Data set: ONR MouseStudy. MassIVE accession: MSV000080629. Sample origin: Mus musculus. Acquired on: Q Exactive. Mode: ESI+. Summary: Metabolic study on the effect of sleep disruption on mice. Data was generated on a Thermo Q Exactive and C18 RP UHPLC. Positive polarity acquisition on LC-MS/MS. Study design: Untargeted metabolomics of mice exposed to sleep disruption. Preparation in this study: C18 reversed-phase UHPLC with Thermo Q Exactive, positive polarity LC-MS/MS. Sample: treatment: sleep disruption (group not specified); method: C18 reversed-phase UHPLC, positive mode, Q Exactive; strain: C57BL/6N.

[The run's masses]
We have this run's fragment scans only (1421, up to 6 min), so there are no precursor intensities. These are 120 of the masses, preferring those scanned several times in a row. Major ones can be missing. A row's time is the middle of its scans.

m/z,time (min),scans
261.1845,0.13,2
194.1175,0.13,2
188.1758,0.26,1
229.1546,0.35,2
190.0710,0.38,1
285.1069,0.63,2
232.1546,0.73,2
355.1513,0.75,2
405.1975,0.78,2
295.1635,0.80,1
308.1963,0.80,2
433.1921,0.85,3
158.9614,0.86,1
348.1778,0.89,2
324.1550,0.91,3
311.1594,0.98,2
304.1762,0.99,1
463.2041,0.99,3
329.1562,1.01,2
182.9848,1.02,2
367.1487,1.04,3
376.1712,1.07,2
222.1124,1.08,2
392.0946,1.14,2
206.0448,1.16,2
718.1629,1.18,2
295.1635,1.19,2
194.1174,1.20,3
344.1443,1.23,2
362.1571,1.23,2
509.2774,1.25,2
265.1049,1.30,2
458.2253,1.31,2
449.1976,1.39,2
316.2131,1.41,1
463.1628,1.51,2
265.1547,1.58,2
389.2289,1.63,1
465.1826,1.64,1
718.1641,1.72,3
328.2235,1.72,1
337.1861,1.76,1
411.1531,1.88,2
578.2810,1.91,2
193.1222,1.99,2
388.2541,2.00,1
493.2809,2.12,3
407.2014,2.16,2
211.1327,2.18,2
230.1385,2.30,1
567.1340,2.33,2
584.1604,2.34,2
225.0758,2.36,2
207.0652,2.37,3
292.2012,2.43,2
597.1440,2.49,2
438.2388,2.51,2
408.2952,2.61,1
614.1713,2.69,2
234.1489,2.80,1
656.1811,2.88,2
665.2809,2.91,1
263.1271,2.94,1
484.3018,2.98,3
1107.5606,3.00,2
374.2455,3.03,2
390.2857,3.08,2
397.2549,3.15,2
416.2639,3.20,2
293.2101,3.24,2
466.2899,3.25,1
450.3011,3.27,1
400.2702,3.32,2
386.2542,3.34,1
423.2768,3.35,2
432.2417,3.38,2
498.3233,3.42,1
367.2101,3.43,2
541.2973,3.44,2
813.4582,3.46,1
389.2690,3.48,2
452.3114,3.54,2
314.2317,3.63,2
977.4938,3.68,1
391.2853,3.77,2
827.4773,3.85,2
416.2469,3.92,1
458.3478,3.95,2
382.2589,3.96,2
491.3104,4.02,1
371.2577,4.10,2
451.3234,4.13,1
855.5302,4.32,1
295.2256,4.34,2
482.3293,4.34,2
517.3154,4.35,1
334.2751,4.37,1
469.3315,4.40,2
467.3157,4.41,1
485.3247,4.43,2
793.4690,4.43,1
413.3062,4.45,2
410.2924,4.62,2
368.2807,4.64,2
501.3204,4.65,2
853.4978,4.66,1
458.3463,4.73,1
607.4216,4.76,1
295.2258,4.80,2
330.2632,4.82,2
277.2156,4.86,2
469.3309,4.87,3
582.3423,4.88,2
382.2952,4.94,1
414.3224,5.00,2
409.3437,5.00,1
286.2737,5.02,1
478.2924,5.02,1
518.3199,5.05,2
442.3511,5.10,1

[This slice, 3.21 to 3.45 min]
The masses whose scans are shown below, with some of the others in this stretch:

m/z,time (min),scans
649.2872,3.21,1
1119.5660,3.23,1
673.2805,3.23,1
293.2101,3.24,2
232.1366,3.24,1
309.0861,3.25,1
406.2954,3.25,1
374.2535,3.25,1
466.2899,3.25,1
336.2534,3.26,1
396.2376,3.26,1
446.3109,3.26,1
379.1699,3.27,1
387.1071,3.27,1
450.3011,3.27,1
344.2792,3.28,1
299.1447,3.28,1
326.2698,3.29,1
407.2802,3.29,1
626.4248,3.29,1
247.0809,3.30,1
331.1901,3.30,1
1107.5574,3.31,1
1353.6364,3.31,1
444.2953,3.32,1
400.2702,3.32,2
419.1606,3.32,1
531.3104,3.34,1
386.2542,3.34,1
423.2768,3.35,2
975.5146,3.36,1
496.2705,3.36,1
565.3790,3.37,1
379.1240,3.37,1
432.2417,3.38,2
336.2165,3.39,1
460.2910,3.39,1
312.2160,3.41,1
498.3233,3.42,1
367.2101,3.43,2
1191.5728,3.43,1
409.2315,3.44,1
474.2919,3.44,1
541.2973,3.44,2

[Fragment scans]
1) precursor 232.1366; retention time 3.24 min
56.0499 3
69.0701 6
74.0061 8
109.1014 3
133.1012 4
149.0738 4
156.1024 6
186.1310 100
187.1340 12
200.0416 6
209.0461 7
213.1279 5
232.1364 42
Ion C11H22NO2S+, likely [M+H]+ of C11H21NO2S; structure open. Confidence 0.93. Class: Carboxylic acids and derivatives.
Peak assignments:
- m/z 69.0701 C5H9+
- m/z 74.0061 C2H4NS+
- m/z 133.1012 C10H13+
- m/z 156.1024 C8H14NO2+
- m/z 186.1310 C10H20NS+
- m/z 232.1364 C11H22NO2S+ (precursor)
Candidates for C11H21NO2S [M+H]+, with the chance of each:
- 35% 2-heptyl-1,3-thiazolidine-4-carboxylic acid, CCCCCCCC1NC(C(=O)O)CS1
- 3% 2-hexyl-1,3-thiazinane-4-carboxylic acid, CCCCCCC1NC(C(=O)O)CCS1
- 62% other

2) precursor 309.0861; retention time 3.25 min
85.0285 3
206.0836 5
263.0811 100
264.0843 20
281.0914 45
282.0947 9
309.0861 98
Likely Flazin, O=C(O)c1cc2c([nH]c3ccccc32)c(-c2ccc(CO)o2)n1 (C17H12N2O4, [M+H]+). Confidence 0.75.
Peak assignments:
- m/z 263.0811 C16H11N2O2+
- m/z 281.0914 C16H13N2O3+
- m/z 309.0861 C17H13N2O4+ (precursor)
Candidates for C17H12N2O4 [M+H]+, with the chance of each:
- 75% Flazin, O=C(O)c1cc2c([nH]c3ccccc32)c(-c2ccc(CO)o2)n1
- 25% other

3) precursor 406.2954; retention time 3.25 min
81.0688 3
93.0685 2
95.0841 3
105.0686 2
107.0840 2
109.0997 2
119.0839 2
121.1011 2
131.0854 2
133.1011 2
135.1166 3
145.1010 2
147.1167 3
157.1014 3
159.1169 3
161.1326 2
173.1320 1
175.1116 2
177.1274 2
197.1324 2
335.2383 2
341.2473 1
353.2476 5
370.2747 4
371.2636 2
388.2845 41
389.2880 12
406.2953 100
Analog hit: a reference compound | COC(=O)CCC(C)C1CCC2C3CC(=O)C4CC(O)CCC4(C)C3CCC12C | [M+H]+ | delta +0.9952 | +N -CH. Formula C24H39NO4, [M+H]+. Treat the relationship as a lead only.
Peak assignments:
- m/z 121.1011 C9H13+
- m/z 131.0854 C10H11+
- m/z 133.1011 C10H13+
- m/z 135.1166 C10H15+
- m/z 145.1010 C11H13+
- m/z 147.1167 C11H15+
- m/z 157.1014 C12H13+
- m/z 159.1169 C12H15+
- m/z 161.1326 C12H17+
- m/z 173.1320 C13H17+
- m/z 175.1116 C12H15O+
- m/z 177.1274 C12H17O+
- m/z 370.2747 C24H36NO2+
- m/z 388.2845 C24H38NO3+
- m/z 406.2953 C24H40NO4+ (precursor)

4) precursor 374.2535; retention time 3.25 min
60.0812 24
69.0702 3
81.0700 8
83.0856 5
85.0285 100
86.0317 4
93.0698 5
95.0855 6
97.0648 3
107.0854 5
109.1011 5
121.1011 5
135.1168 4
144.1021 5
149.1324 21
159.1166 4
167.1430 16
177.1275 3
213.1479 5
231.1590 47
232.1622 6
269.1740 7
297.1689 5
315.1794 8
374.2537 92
CAR 12:1;O2, C19H35NO6, [M+H]+; acylcarnitine by its class-specific fragments.
Peak assignments:
- m/z 60.0812 C3H10N+
- m/z 81.0700 C6H9+
- m/z 83.0856 C6H11+
- m/z 85.0285 C4H5O2+
- m/z 93.0698 C7H9+
- m/z 95.0855 C7H11+
- m/z 107.0854 C8H11+
- m/z 109.1011 C8H13+
- m/z 121.1011 C9H13+
- m/z 144.1021 C7H14NO2+
- m/z 149.1324 C11H17+
- m/z 159.1166 C12H15+
- m/z 167.1430 C11H19O+
- m/z 213.1479 C12H21O3+
- m/z 231.1590 C12H23O4+
- m/z 269.1740 C15H25O4+
- m/z 297.1689 C16H25O5+
- m/z 315.1794 C16H27O6+
- m/z 374.2537 C19H36NO6+ (precursor)

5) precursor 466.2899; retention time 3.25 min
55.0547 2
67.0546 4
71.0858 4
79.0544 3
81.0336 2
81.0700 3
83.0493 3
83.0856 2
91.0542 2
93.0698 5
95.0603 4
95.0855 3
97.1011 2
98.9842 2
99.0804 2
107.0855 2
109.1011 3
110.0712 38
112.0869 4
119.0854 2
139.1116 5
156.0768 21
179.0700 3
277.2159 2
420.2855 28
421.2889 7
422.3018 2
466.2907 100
Ion formula probably C24H40N3O6+. Confidence 0.64.
Peak assignments:
- m/z 55.0547 C4H7+
- m/z 67.0546 C5H7+
- m/z 71.0858 C5H11+
- m/z 79.0544 C6H7+
- m/z 81.0336 C5H5O+
- m/z 81.0700 C6H9+
- m/z 83.0493 C5H7O+
- m/z 83.0856 C6H11+
- m/z 91.0542 C7H7+
- m/z 93.0698 C7H9+
- m/z 95.0603 C5H7N2+
- m/z 95.0855 C7H11+
- m/z 97.1011 C7H13+
- m/z 99.0804 C6H11O+
- m/z 107.0855 C8H11+
- m/z 109.1011 C8H13+
- m/z 110.0712 C5H8N3+
- m/z 112.0869 C5H10N3+
- m/z 119.0854 C9H11+
- m/z 139.1116 C9H15O+
- m/z 156.0768 C6H10N3O2+
- m/z 179.0700 C10H11O3+
- m/z 277.2159 C18H29O2+
- m/z 420.2855 C23H38N3O4+
- m/z 422.3018 C23H40N3O4+
- m/z 466.2907 C24H40N3O6+ (precursor)

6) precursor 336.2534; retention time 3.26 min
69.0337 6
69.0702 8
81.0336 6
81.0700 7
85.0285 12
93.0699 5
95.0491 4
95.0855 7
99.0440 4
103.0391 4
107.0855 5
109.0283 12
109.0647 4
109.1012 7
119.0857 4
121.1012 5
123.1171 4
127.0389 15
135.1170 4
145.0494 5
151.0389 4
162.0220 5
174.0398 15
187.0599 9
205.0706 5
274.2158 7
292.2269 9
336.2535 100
By mass alone: 135.1170 C10H15+, 123.1171 C9H15+, 121.1012 C9H13+, 119.0857 C9H11+, 109.1012 C8H13+, 107.0855 C8H11+, 103.0391 C4H7O3+, 95.0855 C7H11+, 93.0699 C7H9+, 85.0285 C4H5O2+, 81.0700 C6H9+, 81.0336 C5H5O+, 69.0702 C5H9+, 69.0337 C4H5O+. No confident formula. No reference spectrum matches.

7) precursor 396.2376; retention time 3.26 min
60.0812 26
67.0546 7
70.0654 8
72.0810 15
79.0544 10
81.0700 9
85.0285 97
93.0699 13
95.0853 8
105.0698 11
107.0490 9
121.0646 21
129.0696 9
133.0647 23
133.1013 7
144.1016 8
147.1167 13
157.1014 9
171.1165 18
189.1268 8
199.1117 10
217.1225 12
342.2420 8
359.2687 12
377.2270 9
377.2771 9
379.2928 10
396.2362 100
Tentatively the lipid CAR 12:1;O2 (C19H35NO6, [M+Na]+). This ion alone may not settle the call. Confidence 0.59.
Peak assignments:
- m/z 60.0812 C3H10N+
- m/z 67.0546 C5H7+
- m/z 70.0654 C4H8N+
- m/z 72.0810 C4H10N+
- m/z 79.0544 C6H7+
- m/z 81.0700 C6H9+
- m/z 85.0285 C4H5O2+
- m/z 93.0699 C7H9+
- m/z 95.0853 C7H11+
- m/z 105.0698 C8H9+
- m/z 107.0490 C7H7O+
- m/z 121.0646 C8H9O+
- m/z 129.0696 C10H9+
- m/z 133.0647 C9H9O+
- m/z 133.1013 C10H13+
- m/z 144.1016 C7H14NO2+
- m/z 147.1167 C11H15+
- m/z 157.1014 C12H13+
- m/z 171.1165 C13H15+
- m/z 189.1268 C13H17O+
- m/z 199.1117 C14H15O+
- m/z 217.1225 C14H17O2+
- m/z 396.2362 C19H35NNaO6+ (precursor)

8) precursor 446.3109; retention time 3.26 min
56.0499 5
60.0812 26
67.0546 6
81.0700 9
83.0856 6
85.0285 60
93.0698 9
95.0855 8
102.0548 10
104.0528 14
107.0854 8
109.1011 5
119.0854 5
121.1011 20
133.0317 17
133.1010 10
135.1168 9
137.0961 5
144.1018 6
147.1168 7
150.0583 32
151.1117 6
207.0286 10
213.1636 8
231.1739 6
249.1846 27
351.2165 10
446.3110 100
Tentatively the lipid CAR 16:1;O3 (C23H43NO7, [M+H]+). Confidence 0.85.
Peak assignments:
- m/z 56.0499 C3H6N+
- m/z 60.0812 C3H10N+
- m/z 67.0546 C5H7+
- m/z 81.0700 C6H9+
- m/z 83.0856 C6H11+
- m/z 85.0285 C4H5O2+
- m/z 93.0698 C7H9+
- m/z 95.0855 C7H11+
- m/z 102.0548 C4H8NO2+
- m/z 107.0854 C8H11+
- m/z 109.1011 C8H13+
- m/z 119.0854 C9H11+
- m/z 121.1011 C9H13+
- m/z 133.1010 C10H13+
- m/z 135.1168 C10H15+
- m/z 137.0961 C9H13O+
- m/z 144.1018 C7H14NO2+
- m/z 147.1168 C11H15+
- m/z 151.1117 C10H15O+
- m/z 213.1636 C16H21+
- m/z 231.1739 C16H23O+
- m/z 351.2165 C20H31O5+
- m/z 446.3110 C23H44NO7+ (precursor)

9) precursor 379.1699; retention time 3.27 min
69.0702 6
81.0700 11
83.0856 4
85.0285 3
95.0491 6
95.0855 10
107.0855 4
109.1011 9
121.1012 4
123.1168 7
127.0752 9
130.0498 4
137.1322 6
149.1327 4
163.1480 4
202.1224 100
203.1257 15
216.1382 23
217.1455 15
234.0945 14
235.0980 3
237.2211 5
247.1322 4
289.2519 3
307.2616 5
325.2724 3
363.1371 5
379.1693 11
By mass alone: 137.1322 C10H17+, 123.1168 C9H15+, 109.1011 C8H13+, 95.0855 C7H11+, 81.0700 C6H9+, 69.0702 C5H9+. No confident formula. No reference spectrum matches.

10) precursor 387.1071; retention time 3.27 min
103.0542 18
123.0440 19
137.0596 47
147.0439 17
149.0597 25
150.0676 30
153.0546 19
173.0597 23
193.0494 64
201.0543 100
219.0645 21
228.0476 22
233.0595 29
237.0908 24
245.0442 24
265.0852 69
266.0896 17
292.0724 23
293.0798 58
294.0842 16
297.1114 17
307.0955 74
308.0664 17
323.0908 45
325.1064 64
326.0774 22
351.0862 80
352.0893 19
[M+H]+ of C20H18O8; a weak lead is DCA-CC, COc1cc(C2Oc3c(OC)cc(C=CC(=O)O)cc3C2C(=O)O)ccc1O or something close to it. Confidence 0.69.
Peak assignments:
- m/z 103.0542 C8H7+
- m/z 123.0440 C7H7O2+
- m/z 137.0596 C8H9O2+
- m/z 147.0439 C9H7O2+
- m/z 149.0597 C9H9O2+
- m/z 150.0676 C9H10O2+•
- m/z 153.0546 C8H9O3+
- m/z 173.0597 C11H9O2+
- m/z 193.0494 C10H9O4+
- m/z 201.0543 C12H9O3+
- m/z 219.0645 C12H11O4+
- m/z 233.0595 C16H9O2+
- m/z 237.0908 C16H13O2+
- m/z 245.0442 C13H9O5+
- m/z 265.0852 C17H13O3+
- m/z 292.0724 C18H12O4+•
- m/z 293.0798 C18H13O4+
- m/z 297.1114 C18H17O4+
- m/z 307.0955 C19H15O4+
- m/z 308.0664 C18H12O5+•
- m/z 323.0908 C19H15O5+
- m/z 325.1064 C19H17O5+
- m/z 326.0774 C18H14O6+•
- m/z 351.0862 C20H15O6+
Candidates for C20H18O8 [M+H]+, with the chance of each:
- 15% DCA-CC, COc1cc(C2Oc3c(OC)cc(C=CC(=O)O)cc3C2C(=O)O)ccc1O
- 12% COc1cc(C=C(C(=O)O)C(=Cc2ccc(O)c(OC)c2)C(=O)O)ccc1O
- 73% other

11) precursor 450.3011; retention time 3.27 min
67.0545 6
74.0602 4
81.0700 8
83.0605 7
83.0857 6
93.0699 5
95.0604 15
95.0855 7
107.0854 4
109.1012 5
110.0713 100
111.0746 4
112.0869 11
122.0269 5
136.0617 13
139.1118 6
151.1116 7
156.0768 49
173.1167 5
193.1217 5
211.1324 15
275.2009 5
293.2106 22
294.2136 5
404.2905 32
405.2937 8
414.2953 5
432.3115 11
By mass alone: 139.1118 C9H15O+, 95.0855 C7H11+, 95.0604 C5H7N2+, 83.0857 C6H11+, 83.0605 C4H7N2+, 81.0700 C6H9+, 67.0545 C5H7+. No confident formula. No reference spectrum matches.

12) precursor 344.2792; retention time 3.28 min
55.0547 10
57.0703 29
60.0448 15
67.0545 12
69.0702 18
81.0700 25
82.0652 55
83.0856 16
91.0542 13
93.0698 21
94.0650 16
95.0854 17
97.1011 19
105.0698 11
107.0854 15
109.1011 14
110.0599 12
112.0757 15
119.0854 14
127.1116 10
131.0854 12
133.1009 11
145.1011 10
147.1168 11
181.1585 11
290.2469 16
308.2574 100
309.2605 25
The ion is C19H38NO4+. Confidence 0.99.
Peak assignments:
- m/z 55.0547 C4H7+
- m/z 57.0703 C4H9+
- m/z 60.0448 C2H6NO+
- m/z 67.0545 C5H7+
- m/z 69.0702 C5H9+
- m/z 81.0700 C6H9+
- m/z 82.0652 C5H8N+
- m/z 83.0856 C6H11+
- m/z 91.0542 C7H7+
- m/z 93.0698 C7H9+
- m/z 94.0650 C6H8N+
- m/z 95.0854 C7H11+
- m/z 97.1011 C7H13+
- m/z 105.0698 C8H9+
- m/z 107.0854 C8H11+
- m/z 109.1011 C8H13+
- m/z 110.0599 C6H8NO+
- m/z 112.0757 C6H10NO+
- m/z 119.0854 C9H11+
- m/z 127.1116 C8H15O+
- m/z 131.0854 C10H11+
- m/z 133.1009 C10H13+
- m/z 145.1011 C11H13+
- m/z 147.1168 C11H15+
- m/z 181.1585 C12H21O+
- m/z 290.2469 C19H32NO+
- m/z 308.2574 C19H34NO2+

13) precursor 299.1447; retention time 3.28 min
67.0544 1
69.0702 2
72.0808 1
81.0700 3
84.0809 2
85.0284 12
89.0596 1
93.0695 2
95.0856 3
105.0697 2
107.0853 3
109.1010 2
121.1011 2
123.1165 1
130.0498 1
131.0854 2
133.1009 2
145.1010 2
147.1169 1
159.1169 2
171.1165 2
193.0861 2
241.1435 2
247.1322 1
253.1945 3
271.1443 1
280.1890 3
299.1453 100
By mass alone: 171.1165 C13H15+, 159.1169 C12H15+, 147.1169 C11H15+, 145.1010 C11H13+, 133.1009 C10H13+, 131.0854 C10H11+, 123.1165 C9H15+, 121.1011 C9H13+, 109.1010 C8H13+, 107.0853 C8H11+, 105.0697 C8H9+, 95.0856 C7H11+, 93.0695 C7H9+, 89.0596 C4H9O2+, 85.0284 C4H5O2+, 84.0809 C5H10N+, 81.0700 C6H9+, 72.0808 C4H10N+, 69.0702 C5H9+, 67.0544 C5H7+. No confident formula. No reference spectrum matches.

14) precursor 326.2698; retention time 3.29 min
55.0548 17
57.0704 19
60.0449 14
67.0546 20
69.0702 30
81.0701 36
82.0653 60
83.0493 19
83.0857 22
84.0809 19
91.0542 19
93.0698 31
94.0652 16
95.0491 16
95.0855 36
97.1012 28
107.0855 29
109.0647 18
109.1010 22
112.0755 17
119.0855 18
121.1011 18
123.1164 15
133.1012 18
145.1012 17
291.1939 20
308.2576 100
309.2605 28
Tentatively the lipid SPB 19:3;O3 (C19H35NO3, [M+H]+). Confidence 0.73.
Peak assignments:
- m/z 55.0548 C4H7+
- m/z 57.0704 C4H9+
- m/z 60.0449 C2H6NO+
- m/z 67.0546 C5H7+
- m/z 69.0702 C5H9+
- m/z 81.0701 C6H9+
- m/z 82.0653 C5H8N+
- m/z 83.0493 C5H7O+
- m/z 83.0857 C6H11+
- m/z 84.0809 C5H10N+
- m/z 91.0542 C7H7+
- m/z 93.0698 C7H9+
- m/z 94.0652 C6H8N+
- m/z 95.0491 C6H7O+
- m/z 95.0855 C7H11+
- m/z 97.1012 C7H13+
- m/z 107.0855 C8H11+
- m/z 109.0647 C7H9O+
- m/z 109.1010 C8H13+
- m/z 112.0755 C6H10NO+
- m/z 119.0855 C9H11+
- m/z 121.1011 C9H13+
- m/z 123.1164 C9H15+
- m/z 133.1012 C10H13+
- m/z 145.1012 C11H13+
- m/z 308.2576 C19H34NO2+

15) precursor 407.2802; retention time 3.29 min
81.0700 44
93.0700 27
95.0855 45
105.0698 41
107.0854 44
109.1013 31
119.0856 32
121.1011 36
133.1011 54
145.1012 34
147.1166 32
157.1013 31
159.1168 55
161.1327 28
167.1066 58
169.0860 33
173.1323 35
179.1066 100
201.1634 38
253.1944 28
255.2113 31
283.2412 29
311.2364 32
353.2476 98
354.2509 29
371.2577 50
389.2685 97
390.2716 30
Precursor loses H2O to 389.2685, 2 H2O to 371.2577, 3 H2O to 353.2476. By mass alone: 173.1323 C13H17+, 161.1327 C12H17+, 159.1168 C12H15+, 157.1013 C12H13+, 147.1166 C11H15+, 145.1012 C11H13+, 133.1011 C10H13+, 121.1011 C9H13+, 119.0856 C9H11+, 109.1013 C8H13+, 107.0854 C8H11+, 105.0698 C8H9+, 95.0855 C7H11+, 93.0700 C7H9+, 81.0700 C6H9+. No confident formula. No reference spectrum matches.

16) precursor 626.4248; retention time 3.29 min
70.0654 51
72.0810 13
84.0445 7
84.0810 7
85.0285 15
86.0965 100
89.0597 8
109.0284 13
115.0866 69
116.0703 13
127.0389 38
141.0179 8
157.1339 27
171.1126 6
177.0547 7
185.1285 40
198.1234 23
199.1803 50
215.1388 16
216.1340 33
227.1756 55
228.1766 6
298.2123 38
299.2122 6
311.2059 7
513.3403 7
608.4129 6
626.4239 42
Ion C30H56N7O7+, likely [M+H]+ of C30H55N7O7; structure open. Confidence 0.96. Class: Carboxylic acids and derivatives.
Peak assignments:
- m/z 70.0654 C4H8N+
- m/z 72.0810 C4H10N+
- m/z 84.0445 C4H6NO+
- m/z 84.0810 C5H10N+
- m/z 85.0285 C4H5O2+
- m/z 86.0965 C5H12N+
- m/z 109.0284 C6H5O2+
- m/z 115.0866 C5H11N2O+
- m/z 116.0703 C5H10NO2+
- m/z 127.0389 C6H7O3+
- m/z 141.0179 C6H5O4+
- m/z 157.1339 C8H17N2O+
- m/z 171.1126 C8H15N2O2+
- m/z 177.0547 C10H9O3+
- m/z 185.1285 C9H17N2O2+
- m/z 198.1234 C9H16N3O2+
- m/z 199.1803 C11H23N2O+
- m/z 215.1388 C10H19N2O3+
- m/z 216.1340 C9H18N3O3+
- m/z 227.1756 C12H23N2O2+
- m/z 298.2123 C15H28N3O3+
- m/z 299.2122 C19H27N2O+
- m/z 513.3403 C24H45N6O6+
- m/z 608.4129 C30H54N7O6+
- m/z 626.4239 C30H56N7O7+ (precursor)

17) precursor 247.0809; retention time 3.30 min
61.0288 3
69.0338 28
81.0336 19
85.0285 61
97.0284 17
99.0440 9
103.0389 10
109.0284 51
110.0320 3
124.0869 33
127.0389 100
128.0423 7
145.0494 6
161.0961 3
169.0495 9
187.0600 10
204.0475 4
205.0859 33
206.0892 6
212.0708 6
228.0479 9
The ion is C10H15O7+. Confidence 1.00.
Peak assignments:
- m/z 69.0338 C4H5O+
- m/z 81.0336 C5H5O+
- m/z 85.0285 C4H5O2+
- m/z 97.0284 C5H5O2+
- m/z 99.0440 C5H7O2+
- m/z 103.0389 C4H7O3+
- m/z 109.0284 C6H5O2+
- m/z 127.0389 C6H7O3+
- m/z 145.0494 C6H9O4+
- m/z 169.0495 C8H9O4+
- m/z 187.0600 C8H11O5+
Candidates, with the chance of each:
- 9% CC(=O)OC1C2COC(O2)C(OC(C)=O)C1O as [M+H]+
- 5% cellulose acetate, CC(=O)OCC1OC(O)C(OC(C)=O)C(O)C1O as [M+H-H2O]+
- 4% CC(=O)OC1C2OCC(O2)C(O)C1OC(C)=O as [M+H]+
- 4% CC(=O)OCC1OC(O)(COC(C)=O)C(O)C1O as [M+H-H2O]+
- 78% other

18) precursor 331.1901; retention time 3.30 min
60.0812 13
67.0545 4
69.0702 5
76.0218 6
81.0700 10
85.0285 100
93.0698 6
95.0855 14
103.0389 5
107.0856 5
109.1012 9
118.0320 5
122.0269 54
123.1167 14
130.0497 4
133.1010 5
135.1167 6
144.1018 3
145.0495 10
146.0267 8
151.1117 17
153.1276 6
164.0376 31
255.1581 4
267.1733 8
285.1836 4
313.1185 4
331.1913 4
The ion is C20H27O4+. Confidence 0.94.
Peak assignments:
- m/z 69.0702 C5H9+
- m/z 81.0700 C6H9+
- m/z 85.0285 C4H5O2+
- m/z 93.0698 C7H9+
- m/z 95.0855 C7H11+
- m/z 103.0389 C4H7O3+
- m/z 107.0856 C8H11+
- m/z 109.1012 C8H13+
- m/z 123.1167 C9H15+
- m/z 133.1010 C10H13+
- m/z 135.1167 C10H15+
- m/z 145.0495 C6H9O4+
- m/z 151.1117 C10H15O+
- m/z 153.1276 C10H17O+
- m/z 267.1733 C19H23O+
- m/z 285.1836 C19H25O2+
- m/z 331.1913 C20H27O4+ (precursor)

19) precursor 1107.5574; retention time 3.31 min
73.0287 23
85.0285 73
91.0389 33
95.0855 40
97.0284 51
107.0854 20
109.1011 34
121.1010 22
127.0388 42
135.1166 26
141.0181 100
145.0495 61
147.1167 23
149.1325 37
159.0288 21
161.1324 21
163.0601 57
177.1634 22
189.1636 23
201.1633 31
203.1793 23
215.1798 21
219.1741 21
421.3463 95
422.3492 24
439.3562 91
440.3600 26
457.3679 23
[M+H]+ of C53H86O24; a weak lead is CC1(C)CC2C3=CCC4C5(C)CCC(OC6OC(C(=O)O)C(O)C(O)C6OC6OC(CO)C(O)C(O)C6OC6OC(CO)C(O)C(O)C6O)C(C)(CO)C5CCC4(C)C3(C)CCC2(C)C(OC2OCC(O)C(O)C2O)C1O or something close to it. Confidence 0.53. Class: Prenol lipids.
Peak assignments:
- m/z 73.0287 C3H5O2+
- m/z 85.0285 C4H5O2+
- m/z 91.0389 C3H7O3+
- m/z 95.0855 C7H11+
- m/z 97.0284 C5H5O2+
- m/z 107.0854 C8H11+
- m/z 109.1011 C8H13+
- m/z 121.1010 C9H13+
- m/z 127.0388 C6H7O3+
- m/z 135.1166 C10H15+
- m/z 141.0181 C6H5O4+
- m/z 145.0495 C6H9O4+
- m/z 147.1167 C11H15+
- m/z 149.1325 C11H17+
- m/z 159.0288 C6H7O5+
- m/z 161.1324 C12H17+
- m/z 163.0601 C6H11O5+
- m/z 177.1634 C13H21+
- m/z 189.1636 C14H21+
- m/z 201.1633 C15H21+
- m/z 203.1793 C15H23+
- m/z 215.1798 C16H23+
- m/z 219.1741 C15H23O+
- m/z 421.3463 C30H45O+
- m/z 439.3562 C30H47O2+
- m/z 457.3679 C30H49O3+

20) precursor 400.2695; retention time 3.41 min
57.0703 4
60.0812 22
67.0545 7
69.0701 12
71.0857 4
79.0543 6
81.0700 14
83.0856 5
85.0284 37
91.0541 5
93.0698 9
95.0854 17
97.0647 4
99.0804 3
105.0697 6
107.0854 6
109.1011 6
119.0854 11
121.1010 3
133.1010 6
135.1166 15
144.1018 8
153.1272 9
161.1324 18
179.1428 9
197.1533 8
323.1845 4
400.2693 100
Fragments are those of a acylcarnitine. Mass fits CAR 14:2;O2, C21H37NO6, as [M+H]+.
Peak assignments:
- m/z 57.0703 C4H9+
- m/z 60.0812 C3H10N+
- m/z 67.0545 C5H7+
- m/z 69.0701 C5H9+
- m/z 71.0857 C5H11+
- m/z 79.0543 C6H7+
- m/z 81.0700 C6H9+
- m/z 83.0856 C6H11+
- m/z 85.0284 C4H5O2+
- m/z 91.0541 C7H7+
- m/z 93.0698 C7H9+
- m/z 95.0854 C7H11+
- m/z 97.0647 C6H9O+
- m/z 99.0804 C6H11O+
- m/z 105.0697 C8H9+
- m/z 107.0854 C8H11+
- m/z 109.1011 C8H13+
- m/z 119.0854 C9H11+
- m/z 121.1010 C9H13+
- m/z 133.1010 C10H13+
- m/z 135.1166 C10H15+
- m/z 144.1018 C7H14NO2+
- m/z 153.1272 C10H17O+
- m/z 161.1324 C12H17+
- m/z 179.1428 C12H19O+
- m/z 197.1533 C12H21O2+
- m/z 323.1845 C18H27O5+
- m/z 400.2693 C21H38NO6+ (precursor)

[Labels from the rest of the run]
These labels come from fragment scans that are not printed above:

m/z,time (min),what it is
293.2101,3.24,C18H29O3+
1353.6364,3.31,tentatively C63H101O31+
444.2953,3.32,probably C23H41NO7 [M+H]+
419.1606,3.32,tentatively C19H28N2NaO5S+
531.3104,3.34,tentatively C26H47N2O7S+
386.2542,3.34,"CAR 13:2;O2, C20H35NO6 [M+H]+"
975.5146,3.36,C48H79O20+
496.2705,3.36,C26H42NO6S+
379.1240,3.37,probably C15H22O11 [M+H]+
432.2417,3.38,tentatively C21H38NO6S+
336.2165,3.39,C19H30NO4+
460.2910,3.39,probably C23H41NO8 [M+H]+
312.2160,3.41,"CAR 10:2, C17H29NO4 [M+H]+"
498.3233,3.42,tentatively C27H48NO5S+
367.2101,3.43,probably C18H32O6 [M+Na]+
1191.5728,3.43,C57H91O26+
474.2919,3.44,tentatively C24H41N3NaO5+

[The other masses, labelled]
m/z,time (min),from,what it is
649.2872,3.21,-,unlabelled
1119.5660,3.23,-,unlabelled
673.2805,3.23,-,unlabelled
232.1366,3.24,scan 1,probably C11H21NO2S [M+H]+
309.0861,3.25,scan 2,"likely Flazin, C17H12N2O4 [M+H]+"
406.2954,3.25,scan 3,probably C24H39NO4 [M+H]+
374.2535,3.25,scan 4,"CAR 12:1;O2, C19H35NO6 [M+H]+"
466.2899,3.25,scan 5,tentatively C24H40N3O6+
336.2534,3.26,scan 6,unlabelled
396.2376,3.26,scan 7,"tentatively CAR 12:1;O2, C19H35NO6 [M+Na]+"
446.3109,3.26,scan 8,"tentatively CAR 16:1;O3, C23H43NO7 [M+H]+"
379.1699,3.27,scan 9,unlabelled
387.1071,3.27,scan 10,"tentatively DCA-CC or an isomer, C20H18O8 [M+H]+"
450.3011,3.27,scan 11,unlabelled
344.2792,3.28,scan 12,C19H38NO4+
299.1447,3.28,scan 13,unlabelled
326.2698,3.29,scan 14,"tentatively SPB 19:3;O3, C19H35NO3 [M+H]+"
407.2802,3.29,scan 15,unlabelled
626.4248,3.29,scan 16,probably C30H55N7O7 [M+H]+
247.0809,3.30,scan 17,C10H15O7+
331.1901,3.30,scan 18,C20H27O4+
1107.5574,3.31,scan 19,"tentatively CC1(C)CC2C3=CCC4C5(C)CCC(OC6OC(C(=O)O)C(O)C(O)C6OC6OC(CO)C(O)C(O)C6OC6OC(CO)C(O)C(O)C6O)C(C)(CO)C5CCC4(C)C3(C)CCC2(C)C(OC2OCC(O)C(O)C2O)C1O or an isomer, C53H86O24 [M+H]+"
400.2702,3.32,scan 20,"CAR 14:2;O2, C21H37NO6 [M+H]+"
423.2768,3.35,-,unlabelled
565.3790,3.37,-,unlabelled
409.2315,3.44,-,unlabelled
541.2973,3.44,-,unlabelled